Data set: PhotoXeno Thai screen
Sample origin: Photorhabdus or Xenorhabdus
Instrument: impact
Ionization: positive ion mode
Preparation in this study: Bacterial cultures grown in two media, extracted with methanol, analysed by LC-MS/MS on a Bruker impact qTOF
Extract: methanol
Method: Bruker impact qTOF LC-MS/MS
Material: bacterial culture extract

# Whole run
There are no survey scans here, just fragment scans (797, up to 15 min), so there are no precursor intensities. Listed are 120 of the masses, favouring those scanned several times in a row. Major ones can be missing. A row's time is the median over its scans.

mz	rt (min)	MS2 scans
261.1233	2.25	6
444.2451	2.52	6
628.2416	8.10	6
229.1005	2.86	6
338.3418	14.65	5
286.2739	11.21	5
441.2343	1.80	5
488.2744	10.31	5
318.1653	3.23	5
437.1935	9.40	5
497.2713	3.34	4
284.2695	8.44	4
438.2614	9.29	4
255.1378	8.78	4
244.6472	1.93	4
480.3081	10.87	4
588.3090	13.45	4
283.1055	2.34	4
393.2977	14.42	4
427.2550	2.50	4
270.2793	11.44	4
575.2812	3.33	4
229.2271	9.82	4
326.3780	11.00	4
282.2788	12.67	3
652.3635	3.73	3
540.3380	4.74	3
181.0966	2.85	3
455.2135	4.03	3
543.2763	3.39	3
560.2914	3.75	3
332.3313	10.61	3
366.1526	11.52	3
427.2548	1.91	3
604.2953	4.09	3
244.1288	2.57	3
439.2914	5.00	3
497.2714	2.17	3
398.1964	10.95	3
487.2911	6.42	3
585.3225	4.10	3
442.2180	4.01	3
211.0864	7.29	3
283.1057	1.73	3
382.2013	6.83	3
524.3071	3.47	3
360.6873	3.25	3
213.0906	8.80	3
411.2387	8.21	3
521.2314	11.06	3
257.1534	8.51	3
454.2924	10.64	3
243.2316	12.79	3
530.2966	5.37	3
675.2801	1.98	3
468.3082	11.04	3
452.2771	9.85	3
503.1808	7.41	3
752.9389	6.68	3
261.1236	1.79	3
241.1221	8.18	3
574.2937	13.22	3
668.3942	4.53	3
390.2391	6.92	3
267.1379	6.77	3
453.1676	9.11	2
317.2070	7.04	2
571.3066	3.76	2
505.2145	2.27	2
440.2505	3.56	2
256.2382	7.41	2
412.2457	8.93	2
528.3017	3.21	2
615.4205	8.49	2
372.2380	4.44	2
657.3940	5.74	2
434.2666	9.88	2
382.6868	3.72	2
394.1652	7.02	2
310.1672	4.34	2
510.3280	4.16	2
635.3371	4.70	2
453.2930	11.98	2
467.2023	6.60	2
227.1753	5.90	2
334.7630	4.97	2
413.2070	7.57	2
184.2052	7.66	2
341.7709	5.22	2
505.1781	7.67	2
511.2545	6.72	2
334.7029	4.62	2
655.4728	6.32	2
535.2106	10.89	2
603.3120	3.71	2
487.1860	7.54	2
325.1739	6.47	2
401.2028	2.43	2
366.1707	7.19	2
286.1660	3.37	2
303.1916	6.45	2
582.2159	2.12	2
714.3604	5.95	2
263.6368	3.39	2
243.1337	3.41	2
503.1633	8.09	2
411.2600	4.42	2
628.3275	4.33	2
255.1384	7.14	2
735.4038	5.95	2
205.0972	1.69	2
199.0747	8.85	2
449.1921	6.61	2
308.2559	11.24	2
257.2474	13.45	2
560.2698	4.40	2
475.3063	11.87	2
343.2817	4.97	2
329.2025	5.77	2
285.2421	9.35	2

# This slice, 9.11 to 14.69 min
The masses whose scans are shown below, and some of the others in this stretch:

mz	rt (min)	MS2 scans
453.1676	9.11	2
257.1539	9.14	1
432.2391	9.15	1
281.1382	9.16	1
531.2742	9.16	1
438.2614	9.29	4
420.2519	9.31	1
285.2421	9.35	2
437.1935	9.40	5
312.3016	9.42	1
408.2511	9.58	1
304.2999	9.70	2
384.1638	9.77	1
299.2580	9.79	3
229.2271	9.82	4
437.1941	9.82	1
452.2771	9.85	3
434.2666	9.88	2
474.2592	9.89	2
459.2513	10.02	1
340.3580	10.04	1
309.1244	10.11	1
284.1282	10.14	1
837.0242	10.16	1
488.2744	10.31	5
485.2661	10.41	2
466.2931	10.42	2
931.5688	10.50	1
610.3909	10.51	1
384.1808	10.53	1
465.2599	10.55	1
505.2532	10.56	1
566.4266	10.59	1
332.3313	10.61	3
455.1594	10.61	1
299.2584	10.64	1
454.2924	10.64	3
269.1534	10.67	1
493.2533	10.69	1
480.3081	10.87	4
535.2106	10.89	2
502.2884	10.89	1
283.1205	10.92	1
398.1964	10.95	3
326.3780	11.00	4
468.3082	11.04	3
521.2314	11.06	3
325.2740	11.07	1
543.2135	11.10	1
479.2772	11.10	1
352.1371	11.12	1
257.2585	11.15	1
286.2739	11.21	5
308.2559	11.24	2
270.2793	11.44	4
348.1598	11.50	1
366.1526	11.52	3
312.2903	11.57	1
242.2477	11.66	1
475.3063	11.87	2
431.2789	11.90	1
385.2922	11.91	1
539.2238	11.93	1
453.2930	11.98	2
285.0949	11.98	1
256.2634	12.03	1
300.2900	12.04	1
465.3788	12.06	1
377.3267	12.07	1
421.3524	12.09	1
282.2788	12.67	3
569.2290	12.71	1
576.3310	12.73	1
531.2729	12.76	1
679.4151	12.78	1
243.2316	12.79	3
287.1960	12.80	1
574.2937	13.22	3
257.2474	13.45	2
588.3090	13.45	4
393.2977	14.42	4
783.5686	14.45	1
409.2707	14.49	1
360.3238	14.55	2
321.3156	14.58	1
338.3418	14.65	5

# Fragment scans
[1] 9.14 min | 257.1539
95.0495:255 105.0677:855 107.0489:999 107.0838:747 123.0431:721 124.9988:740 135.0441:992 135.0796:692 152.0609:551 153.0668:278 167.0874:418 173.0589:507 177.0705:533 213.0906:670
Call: Unknown.

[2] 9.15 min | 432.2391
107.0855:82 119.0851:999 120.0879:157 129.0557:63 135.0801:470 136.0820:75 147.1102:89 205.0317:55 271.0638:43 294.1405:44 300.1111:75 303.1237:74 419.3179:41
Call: Best ion formula, uncertain: C24H34NO6+.
Peak assignments:
- m/z 107.0855 C8H11+
- m/z 119.0851 C9H11+
- m/z 129.0557 C6H9O3+
- m/z 135.0801 C9H11O+
- m/z 303.1237 C17H19O5+

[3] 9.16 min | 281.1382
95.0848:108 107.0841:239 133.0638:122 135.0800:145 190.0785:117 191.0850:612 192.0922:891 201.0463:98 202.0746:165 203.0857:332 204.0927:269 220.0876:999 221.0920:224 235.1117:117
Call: Precursor loses C6H10O4 to 135.0800. Tentative formulas, best first: C16H17N4O+ 0.37.

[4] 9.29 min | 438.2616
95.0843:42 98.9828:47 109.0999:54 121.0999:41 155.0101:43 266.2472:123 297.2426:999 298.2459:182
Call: C20H41NO7P+; most likely C20H40NO7P as [M+H]+. No structure assigned.
Peak assignments:
- m/z 95.0843 C7H11+
- m/z 98.9828 H4O4P+
- m/z 109.0999 C8H13+
- m/z 121.0999 C9H13+
- m/z 266.2472 C17H32NO+
- m/z 297.2426 C18H33O3+

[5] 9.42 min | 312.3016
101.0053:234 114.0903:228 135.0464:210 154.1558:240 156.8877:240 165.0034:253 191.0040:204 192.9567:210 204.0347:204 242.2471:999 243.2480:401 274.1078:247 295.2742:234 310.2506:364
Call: Precursor loses NH3 to 295.2742.

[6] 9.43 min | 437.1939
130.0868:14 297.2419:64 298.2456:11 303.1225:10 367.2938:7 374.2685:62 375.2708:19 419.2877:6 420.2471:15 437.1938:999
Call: Best ion formula, uncertain: C24H30NaO6+. A better scan would help confirm this.

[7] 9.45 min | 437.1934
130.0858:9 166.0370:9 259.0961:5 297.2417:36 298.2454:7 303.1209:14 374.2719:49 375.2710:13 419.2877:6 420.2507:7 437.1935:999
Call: Ion formula C24H30NaO6+; adduct and structure open. A better scan would help confirm this.

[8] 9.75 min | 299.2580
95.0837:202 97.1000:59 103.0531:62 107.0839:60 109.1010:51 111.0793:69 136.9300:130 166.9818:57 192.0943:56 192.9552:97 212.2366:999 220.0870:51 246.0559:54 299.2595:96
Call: Best ion formula, uncertain: C18H35O3+. A better scan would help confirm this.

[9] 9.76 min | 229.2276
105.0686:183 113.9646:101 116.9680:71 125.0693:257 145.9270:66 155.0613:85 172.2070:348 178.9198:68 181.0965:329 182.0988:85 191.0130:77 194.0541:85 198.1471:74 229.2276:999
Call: Ion formula C13H29N2O+; adduct and structure open. A better scan would help confirm this.

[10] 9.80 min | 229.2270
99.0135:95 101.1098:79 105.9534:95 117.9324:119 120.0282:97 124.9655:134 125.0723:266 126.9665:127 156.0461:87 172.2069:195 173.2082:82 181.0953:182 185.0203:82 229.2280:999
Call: Best ion formula, uncertain: C13H29N2O+. A better scan would help confirm this.

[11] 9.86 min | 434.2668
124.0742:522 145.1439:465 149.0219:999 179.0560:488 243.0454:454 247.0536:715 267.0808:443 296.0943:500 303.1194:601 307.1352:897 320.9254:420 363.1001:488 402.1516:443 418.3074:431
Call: Best ion formula, uncertain: C21H41NO6P+. Another ion of the same compound would help confirm this. Some main peaks are unassigned, so the spectrum may be mixed.

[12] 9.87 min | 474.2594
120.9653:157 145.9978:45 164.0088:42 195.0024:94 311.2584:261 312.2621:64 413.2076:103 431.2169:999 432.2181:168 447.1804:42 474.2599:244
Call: A weak lead: LPE 16:1, C21H42NO7P, [M+Na]+.
Peak assignments:
- m/z 311.2584 C19H35O3+
- m/z 413.2076 C19H35NaO6P+ (loss of C2H7NO)
- m/z 431.2169 C19H37NaO7P+ (loss of C2H5N)
- m/z 474.2599 C21H42NNaO7P+ (precursor)

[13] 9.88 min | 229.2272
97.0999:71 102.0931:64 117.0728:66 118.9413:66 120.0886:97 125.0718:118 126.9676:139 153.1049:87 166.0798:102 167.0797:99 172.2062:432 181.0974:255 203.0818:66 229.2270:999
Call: Ion formula C13H29N2O+; adduct and structure open. A better scan would help confirm this.

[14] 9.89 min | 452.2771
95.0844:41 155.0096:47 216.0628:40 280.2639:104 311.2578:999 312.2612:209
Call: Appears at about the same time as scan 12, and together they fit one molecule, C21H42NO7P, as [M+Na]+ there and [M+H]+ here. A weak lead: LPE 16:1, C21H42NO7P, [M+H]+.
Peak assignments:
- m/z 95.0844 C7H11+
- m/z 155.0096 C3H8O5P+
- m/z 280.2639 C18H34NO+
- m/z 311.2578 C19H35O3+

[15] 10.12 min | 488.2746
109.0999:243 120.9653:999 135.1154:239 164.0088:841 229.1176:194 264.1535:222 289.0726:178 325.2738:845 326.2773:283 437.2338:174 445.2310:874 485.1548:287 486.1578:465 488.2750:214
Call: Best ion formula, uncertain: C22H44NNaO7P+. A better scan would help confirm this.
Peak assignments:
- m/z 264.1535 C13H23NNaO3+
- m/z 325.2738 C20H37O3+
- m/z 445.2310 C20H39NaO7P+ (loss of C2H5N)
- m/z 488.2750 C22H44NNaO7P+ (precursor)

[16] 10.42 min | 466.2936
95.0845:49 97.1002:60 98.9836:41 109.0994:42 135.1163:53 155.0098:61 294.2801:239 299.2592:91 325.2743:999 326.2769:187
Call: A weak lead: LPE 17:1, C22H44NO7P, [M+H]+.
Peak assignments:
- m/z 95.0845 C7H11+
- m/z 97.1002 C7H13+
- m/z 98.9836 H4O4P+
- m/z 109.0994 C8H13+
- m/z 135.1163 C10H15+
- m/z 155.0098 C3H8O5P+
- m/z 294.2801 C19H36NO+
- m/z 325.2743 C20H37O3+

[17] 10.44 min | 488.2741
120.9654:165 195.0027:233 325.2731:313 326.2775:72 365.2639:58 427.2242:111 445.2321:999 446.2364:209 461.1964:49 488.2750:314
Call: A weak lead: LPE 17:1, C22H44NO7P, [M+Na]+.
Peak assignments:
- m/z 365.2639 C20H38NaO4+
- m/z 427.2242 C20H37NaO6P+ (loss of C2H7NO)
- m/z 445.2321 C20H39NaO7P+ (loss of C2H5N)
- m/z 488.2750 C22H44NNaO7P+ (precursor)

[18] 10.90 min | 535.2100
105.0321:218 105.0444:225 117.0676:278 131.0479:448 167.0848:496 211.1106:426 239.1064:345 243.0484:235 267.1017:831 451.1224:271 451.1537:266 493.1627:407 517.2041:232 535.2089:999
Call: C34H31O6+; most likely C34H30O6 as [M+H]+. No structure assigned. A better scan would help confirm this.
Structure candidates for C34H30O6 [M+H]+, most likely first:
- CC(C)C1=C(O)C(=O)C(C=Cc2ccccc2)=C(C2=C(C=Cc3ccccc3)C(=O)C(O)=C(C(C)C)C2=O)C1=O (in silico): 11%
- other: 89%
Peak assignments:
- m/z 105.0321 C7H5O+
- m/z 117.0676 C9H9+
- m/z 131.0479 C9H7O+
- m/z 167.0848 C13H11+
- m/z 211.1106 C15H15O+
- m/z 239.1064 C16H15O2+
- m/z 267.1017 C17H15O3+
- m/z 451.1537 C29H23O5+ (loss of C5H8O)
- m/z 493.1627 C31H25O6+ (loss of C3H6)
- m/z 517.2041 C34H29O5+ (loss of H2O)
- m/z 535.2089 C34H31O6+ (precursor)

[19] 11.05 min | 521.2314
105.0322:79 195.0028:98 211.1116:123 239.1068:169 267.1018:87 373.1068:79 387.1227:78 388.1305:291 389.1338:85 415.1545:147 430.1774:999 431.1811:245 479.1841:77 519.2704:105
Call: Tentative formulas, best first: C25H38NaO10+ 0.12.

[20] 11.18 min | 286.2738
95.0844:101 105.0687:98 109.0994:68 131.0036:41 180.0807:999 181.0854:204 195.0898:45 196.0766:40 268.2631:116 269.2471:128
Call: Best ion formula, uncertain: C17H36NO2+. Another ion of the same compound would help confirm this. Some main peaks are unassigned, so the spectrum may be mixed.

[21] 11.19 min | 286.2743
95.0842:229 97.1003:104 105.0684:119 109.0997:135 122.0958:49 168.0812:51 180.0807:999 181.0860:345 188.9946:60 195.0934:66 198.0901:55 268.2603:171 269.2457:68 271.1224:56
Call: Best ion formula, uncertain: C17H36NO2+. Some main peaks are unassigned, so the spectrum may be mixed.

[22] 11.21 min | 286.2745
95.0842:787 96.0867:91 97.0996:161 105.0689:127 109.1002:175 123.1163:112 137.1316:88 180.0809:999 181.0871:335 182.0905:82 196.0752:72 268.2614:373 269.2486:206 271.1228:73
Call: Best ion formula, uncertain: C17H36NO2+.
Peak assignments:
- m/z 95.0842 C7H11+
- m/z 97.0996 C7H13+
- m/z 105.0689 C8H9+
- m/z 109.1002 C8H13+
- m/z 123.1163 C9H15+
- m/z 137.1316 C10H17+
- m/z 268.2614 C17H34NO+ (loss of H2O)
- m/z 269.2486 C17H33O2+ (loss of NH3)

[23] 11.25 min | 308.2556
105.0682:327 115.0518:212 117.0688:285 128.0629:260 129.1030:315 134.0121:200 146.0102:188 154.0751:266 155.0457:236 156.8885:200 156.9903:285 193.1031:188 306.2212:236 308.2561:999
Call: Best ion formula, uncertain: C19H34NO2+. A better scan would help confirm this. Some main peaks are unassigned, so the spectrum may be mixed.

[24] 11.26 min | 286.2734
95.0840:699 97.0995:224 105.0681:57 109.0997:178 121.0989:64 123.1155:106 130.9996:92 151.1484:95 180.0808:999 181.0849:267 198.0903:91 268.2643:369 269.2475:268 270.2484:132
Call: Best ion formula, uncertain: C17H36NO2+.
Peak assignments:
- m/z 95.0840 C7H11+
- m/z 97.0995 C7H13+
- m/z 105.0681 C8H9+
- m/z 109.0997 C8H13+
- m/z 121.0989 C9H13+
- m/z 123.1155 C9H15+
- m/z 151.1484 C11H19+
- m/z 268.2643 C17H34NO+ (loss of H2O)
- m/z 269.2475 C17H33O2+ (loss of NH3)

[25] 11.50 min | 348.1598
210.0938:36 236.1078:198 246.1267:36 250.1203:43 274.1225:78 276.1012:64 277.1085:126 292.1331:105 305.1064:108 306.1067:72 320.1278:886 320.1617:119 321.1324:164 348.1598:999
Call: Reads as iron adduct ion (FeC15H32O5+).

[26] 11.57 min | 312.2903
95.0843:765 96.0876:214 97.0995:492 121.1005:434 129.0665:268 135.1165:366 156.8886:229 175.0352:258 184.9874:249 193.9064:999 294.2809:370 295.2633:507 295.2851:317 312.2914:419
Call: Best ion formula, uncertain: C19H38NO2+.

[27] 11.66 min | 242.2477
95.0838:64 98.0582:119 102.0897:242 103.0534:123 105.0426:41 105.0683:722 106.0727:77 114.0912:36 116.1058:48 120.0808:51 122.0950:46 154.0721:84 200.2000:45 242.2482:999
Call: Tentative formulas, best first: C15H32NO+ 0.40.

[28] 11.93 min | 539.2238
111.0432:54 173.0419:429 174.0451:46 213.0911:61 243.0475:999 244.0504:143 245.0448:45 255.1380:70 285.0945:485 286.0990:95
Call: Best ion formula, uncertain: C34H35O4S+.
Peak assignments:
- m/z 111.0432 C6H7O2+
- m/z 173.0419 C11H9S+
- m/z 243.0475 C14H11O2S+
- m/z 285.0945 C17H17O2S+

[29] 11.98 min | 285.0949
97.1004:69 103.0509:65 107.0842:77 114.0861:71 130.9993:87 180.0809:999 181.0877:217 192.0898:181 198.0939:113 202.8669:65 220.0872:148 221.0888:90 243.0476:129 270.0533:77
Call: Precursor loses C3H6 to 243.0476. Low-mass fragments fit 97.1004 C7H13+.

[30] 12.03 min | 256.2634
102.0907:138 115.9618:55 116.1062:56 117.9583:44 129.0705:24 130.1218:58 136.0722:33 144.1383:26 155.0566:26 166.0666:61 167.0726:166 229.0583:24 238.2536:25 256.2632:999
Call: Best ion formula, uncertain: C16H34NO+. A better scan would help confirm this.

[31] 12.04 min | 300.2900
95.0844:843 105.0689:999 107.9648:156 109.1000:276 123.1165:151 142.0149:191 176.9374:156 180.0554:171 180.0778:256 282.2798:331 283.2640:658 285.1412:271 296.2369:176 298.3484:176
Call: Best ion formula, uncertain: C18H38NO2+. Some main peaks are unassigned, so the spectrum may be mixed.

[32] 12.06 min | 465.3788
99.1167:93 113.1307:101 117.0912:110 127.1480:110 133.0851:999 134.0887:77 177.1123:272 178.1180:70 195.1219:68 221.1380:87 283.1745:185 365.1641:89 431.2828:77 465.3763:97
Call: Low-mass fragments fit 127.1480 C9H19+, 113.1307 C8H17+, 99.1167 C7H15+. Tentative formulas, best first: C25H53O7+ 0.10.

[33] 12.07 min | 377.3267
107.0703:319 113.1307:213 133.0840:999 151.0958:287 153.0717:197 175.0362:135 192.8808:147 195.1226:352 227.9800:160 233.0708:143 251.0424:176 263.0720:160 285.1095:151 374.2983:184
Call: Low-mass fragments fit 113.1307 C8H17+. Tentative formulas, best first: C21H45O5+ 0.11.

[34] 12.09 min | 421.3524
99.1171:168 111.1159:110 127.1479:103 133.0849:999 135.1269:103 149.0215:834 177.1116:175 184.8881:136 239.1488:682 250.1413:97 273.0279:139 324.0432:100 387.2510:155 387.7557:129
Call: Best ion formula, uncertain: C23H49O6+. A better scan would help confirm this.
Structure candidates for C23H48O6 [M+H]+, most likely first:
- 2-[2-[2-[2-(2-tridecoxyethoxy)ethoxy]ethoxy]ethoxy]ethanol, CCCCCCCCCCCCCOCCOCCOCCOCCOCCO: 24%
- CCCCCCCC(CCCCC)OCCOCCOCCOCCOCCO: 3%
- other: 73%
Peak assignments:
- m/z 99.1171 C7H15+
- m/z 111.1159 C8H15+
- m/z 127.1479 C9H19+
- m/z 239.1488 C10H23O6+

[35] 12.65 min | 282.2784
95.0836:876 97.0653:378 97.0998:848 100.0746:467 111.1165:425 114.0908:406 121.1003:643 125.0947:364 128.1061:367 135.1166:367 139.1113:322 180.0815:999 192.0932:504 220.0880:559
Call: Ion formula C18H36NO+; adduct and structure open.
Peak assignments:
- m/z 95.0836 C7H11+
- m/z 97.0653 C6H9O+
- m/z 97.0998 C7H13+
- m/z 100.0746 C5H10NO+
- m/z 111.1165 C8H15+
- m/z 114.0908 C6H12NO+
- m/z 121.1003 C9H13+
- m/z 125.0947 C8H13O+
- m/z 128.1061 C7H14NO+
- m/z 135.1166 C10H15+
- m/z 139.1113 C9H15O+

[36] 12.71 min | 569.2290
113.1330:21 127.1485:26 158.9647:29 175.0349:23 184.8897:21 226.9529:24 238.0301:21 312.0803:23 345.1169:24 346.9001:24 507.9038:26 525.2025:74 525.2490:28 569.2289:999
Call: Low-mass fragments fit 127.1485 C9H19+, 113.1330 C8H17+.

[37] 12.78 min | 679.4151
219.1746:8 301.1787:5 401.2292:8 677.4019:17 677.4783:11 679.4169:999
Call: Best ion formula, uncertain: C39H60NaO8+.

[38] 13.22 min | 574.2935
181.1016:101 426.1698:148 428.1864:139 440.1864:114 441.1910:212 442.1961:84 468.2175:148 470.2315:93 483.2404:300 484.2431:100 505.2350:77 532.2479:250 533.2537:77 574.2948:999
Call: Precursor loses C3H6 to 532.2479. Tentative formulas, best first: C38H40NO4+ 0.11.

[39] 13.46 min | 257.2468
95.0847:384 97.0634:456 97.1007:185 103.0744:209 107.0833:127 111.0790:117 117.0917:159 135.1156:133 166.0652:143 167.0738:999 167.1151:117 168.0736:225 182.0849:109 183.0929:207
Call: Best ion formula, uncertain: C16H33O2+. Some main peaks are unassigned, so the spectrum may be mixed.

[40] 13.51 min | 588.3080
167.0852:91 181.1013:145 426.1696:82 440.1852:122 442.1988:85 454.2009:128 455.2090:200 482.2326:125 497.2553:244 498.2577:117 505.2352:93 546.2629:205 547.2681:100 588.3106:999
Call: Precursor loses C3H6 to 546.2629. Tentative formulas, best first: C39H42NO4+ 0.11.

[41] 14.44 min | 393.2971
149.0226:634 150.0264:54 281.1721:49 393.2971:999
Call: C22H42NaO4+; most likely C22H42O4 as [M+Na]+. No structure assigned.

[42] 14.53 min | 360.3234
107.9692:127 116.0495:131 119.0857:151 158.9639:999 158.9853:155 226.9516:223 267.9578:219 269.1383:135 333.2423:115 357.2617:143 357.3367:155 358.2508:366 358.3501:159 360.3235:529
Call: Ion formula C22H43NNaO+; adduct and structure open. Another ion of the same compound would help confirm this. Some main peaks are unassigned, so the spectrum may be mixed.

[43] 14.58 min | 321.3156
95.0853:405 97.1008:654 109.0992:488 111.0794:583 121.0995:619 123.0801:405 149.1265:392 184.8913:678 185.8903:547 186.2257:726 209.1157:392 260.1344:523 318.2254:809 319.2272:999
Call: Best ion formula, uncertain: C22H41O+. Another ion of the same compound would help confirm this. Some main peaks are unassigned, so the spectrum may be mixed.

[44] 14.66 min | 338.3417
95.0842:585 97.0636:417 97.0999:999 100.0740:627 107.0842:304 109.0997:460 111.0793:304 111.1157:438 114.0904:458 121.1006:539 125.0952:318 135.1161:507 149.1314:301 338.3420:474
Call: [M+H]+ of C22H43NO. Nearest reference: FA 22:1 amide; the fit is partial. The chain is known only by its carbons and double bonds.
Peak assignments:
- m/z 95.0842 C7H11+
- m/z 97.0999 C7H13+
- m/z 100.0740 C5H10NO+
- m/z 107.0842 C8H11+
- m/z 109.0997 C8H13+
- m/z 111.1157 C8H15+
- m/z 114.0904 C6H12NO+
- m/z 121.1006 C9H13+
- m/z 125.0952 C8H13O+
- m/z 135.1161 C10H15+
- m/z 149.1314 C11H17+
- m/z 338.3420 C22H44NO+ (precursor)

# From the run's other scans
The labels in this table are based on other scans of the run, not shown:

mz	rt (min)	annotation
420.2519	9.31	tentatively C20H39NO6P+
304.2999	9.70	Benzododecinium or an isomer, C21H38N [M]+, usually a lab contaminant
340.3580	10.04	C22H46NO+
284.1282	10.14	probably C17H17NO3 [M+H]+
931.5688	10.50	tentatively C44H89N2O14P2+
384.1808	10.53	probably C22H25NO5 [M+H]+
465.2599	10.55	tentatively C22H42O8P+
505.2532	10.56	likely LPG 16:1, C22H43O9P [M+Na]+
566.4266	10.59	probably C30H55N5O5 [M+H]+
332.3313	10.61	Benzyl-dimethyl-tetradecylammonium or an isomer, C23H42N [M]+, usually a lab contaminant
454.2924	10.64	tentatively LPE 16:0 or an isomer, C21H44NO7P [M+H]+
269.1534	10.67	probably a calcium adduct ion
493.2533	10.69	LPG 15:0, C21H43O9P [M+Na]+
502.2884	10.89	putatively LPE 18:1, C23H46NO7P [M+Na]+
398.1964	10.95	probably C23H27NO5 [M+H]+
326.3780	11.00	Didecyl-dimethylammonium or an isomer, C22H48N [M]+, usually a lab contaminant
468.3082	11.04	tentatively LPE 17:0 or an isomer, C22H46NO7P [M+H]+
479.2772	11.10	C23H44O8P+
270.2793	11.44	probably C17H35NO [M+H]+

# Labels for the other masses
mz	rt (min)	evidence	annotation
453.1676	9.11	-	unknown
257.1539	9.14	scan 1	unknown
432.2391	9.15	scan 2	tentatively C24H34NO6+
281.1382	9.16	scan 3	unknown
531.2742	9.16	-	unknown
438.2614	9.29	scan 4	probably C20H40NO7P [M+H]+
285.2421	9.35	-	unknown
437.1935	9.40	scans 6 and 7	tentatively C24H30NaO6+
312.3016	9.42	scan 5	unknown
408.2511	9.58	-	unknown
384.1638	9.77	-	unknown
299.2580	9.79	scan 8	tentatively C18H35O3+
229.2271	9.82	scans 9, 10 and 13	probably C13H29N2O+
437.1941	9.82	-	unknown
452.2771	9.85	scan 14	tentatively LPE 16:1, C21H42NO7P [M+H]+
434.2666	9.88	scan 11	tentatively C21H41NO6P+ (the spectrum may be mixed)
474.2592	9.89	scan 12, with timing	probably [M+Na]+ of the molecule that gives 452.2771 (tentatively LPE 16:1)
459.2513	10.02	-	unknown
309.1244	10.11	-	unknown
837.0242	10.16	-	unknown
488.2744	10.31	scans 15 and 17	tentatively LPE 17:1, C22H44NO7P [M+Na]+, often an added standard
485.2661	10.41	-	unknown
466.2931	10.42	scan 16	tentatively LPE 17:1, C22H44NO7P [M+H]+
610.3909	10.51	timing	probably [M+2Na-H]+ of the molecule that gives 566.4266 (C30H55N5O5)
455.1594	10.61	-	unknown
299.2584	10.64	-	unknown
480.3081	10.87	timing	probably [M+H]+ of the molecule that gives 502.2884 (putatively LPE 18:1)
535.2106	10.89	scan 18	probably C34H30O6 [M+H]+
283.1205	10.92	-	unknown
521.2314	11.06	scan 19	unknown
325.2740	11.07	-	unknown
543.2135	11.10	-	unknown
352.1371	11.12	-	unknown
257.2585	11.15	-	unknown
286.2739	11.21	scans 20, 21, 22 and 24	tentatively C17H36NO2+ (the spectrum may be mixed)
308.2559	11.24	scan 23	tentatively C19H34NO2+ (the spectrum may be mixed)
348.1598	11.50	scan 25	probably an iron adduct ion
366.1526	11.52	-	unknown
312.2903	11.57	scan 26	tentatively C19H38NO2+
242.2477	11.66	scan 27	unknown
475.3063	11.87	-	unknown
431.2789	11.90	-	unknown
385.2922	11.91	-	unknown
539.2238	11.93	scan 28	tentatively C34H35O4S+
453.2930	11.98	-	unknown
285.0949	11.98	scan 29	unknown
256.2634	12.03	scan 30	tentatively C16H34NO+
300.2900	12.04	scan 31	tentatively C18H38NO2+ (the spectrum may be mixed)
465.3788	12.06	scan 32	unknown
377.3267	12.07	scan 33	unknown
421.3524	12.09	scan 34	tentatively C23H49O6+
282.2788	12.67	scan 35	C18H36NO+
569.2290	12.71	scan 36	unknown
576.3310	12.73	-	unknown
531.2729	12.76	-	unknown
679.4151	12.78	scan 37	tentatively C39H60NaO8+
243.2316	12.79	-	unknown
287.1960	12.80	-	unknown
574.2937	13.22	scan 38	unknown
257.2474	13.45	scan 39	tentatively C16H33O2+ (the spectrum may be mixed)
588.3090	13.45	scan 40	unknown
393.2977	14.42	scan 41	probably C22H42O4 [M+Na]+
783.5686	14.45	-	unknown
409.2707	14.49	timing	probably [M+K]+ of the molecule that gives 393.2977 (C22H42O4)
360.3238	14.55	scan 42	probably C22H43NNaO+ (the spectrum may be mixed)
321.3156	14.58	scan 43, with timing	probably [M+H-NH3]+ of the molecule that gives 338.3418 (tentatively FA 22:1 amide or an isomer), usually a lab contaminant
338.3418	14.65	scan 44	tentatively FA 22:1 amide or an isomer, C22H43NO [M+H]+, usually a lab contaminant

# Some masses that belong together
- At 9.85 min, 2 masses probably come from one molecule, tentatively LPE 16:1 (C21H42NO7P): 452.2771 [M+H]+ and 474.2592 [M+Na]+.
- At 10.59 min, 2 masses probably come from one molecule, C30H55N5O5: 566.4266 [M+H]+ and 610.3909 [M+2Na-H]+.
- At 10.89 min, 2 masses probably come from one molecule, putatively LPE 18:1 (C23H46NO7P): 502.2884 [M+Na]+ and 480.3081 [M+H]+.
- At 14.42 min, 2 masses probably come from one molecule, C22H42O4: 393.2977 [M+Na]+ and 409.2707 [M+K]+.
- At 14.65 min, 2 masses probably come from one molecule, tentatively FA 22:1 amide or an isomer (C22H43NO), usually a lab contaminant: 338.3418 [M+H]+ and 321.3156 [M+H-NH3]+.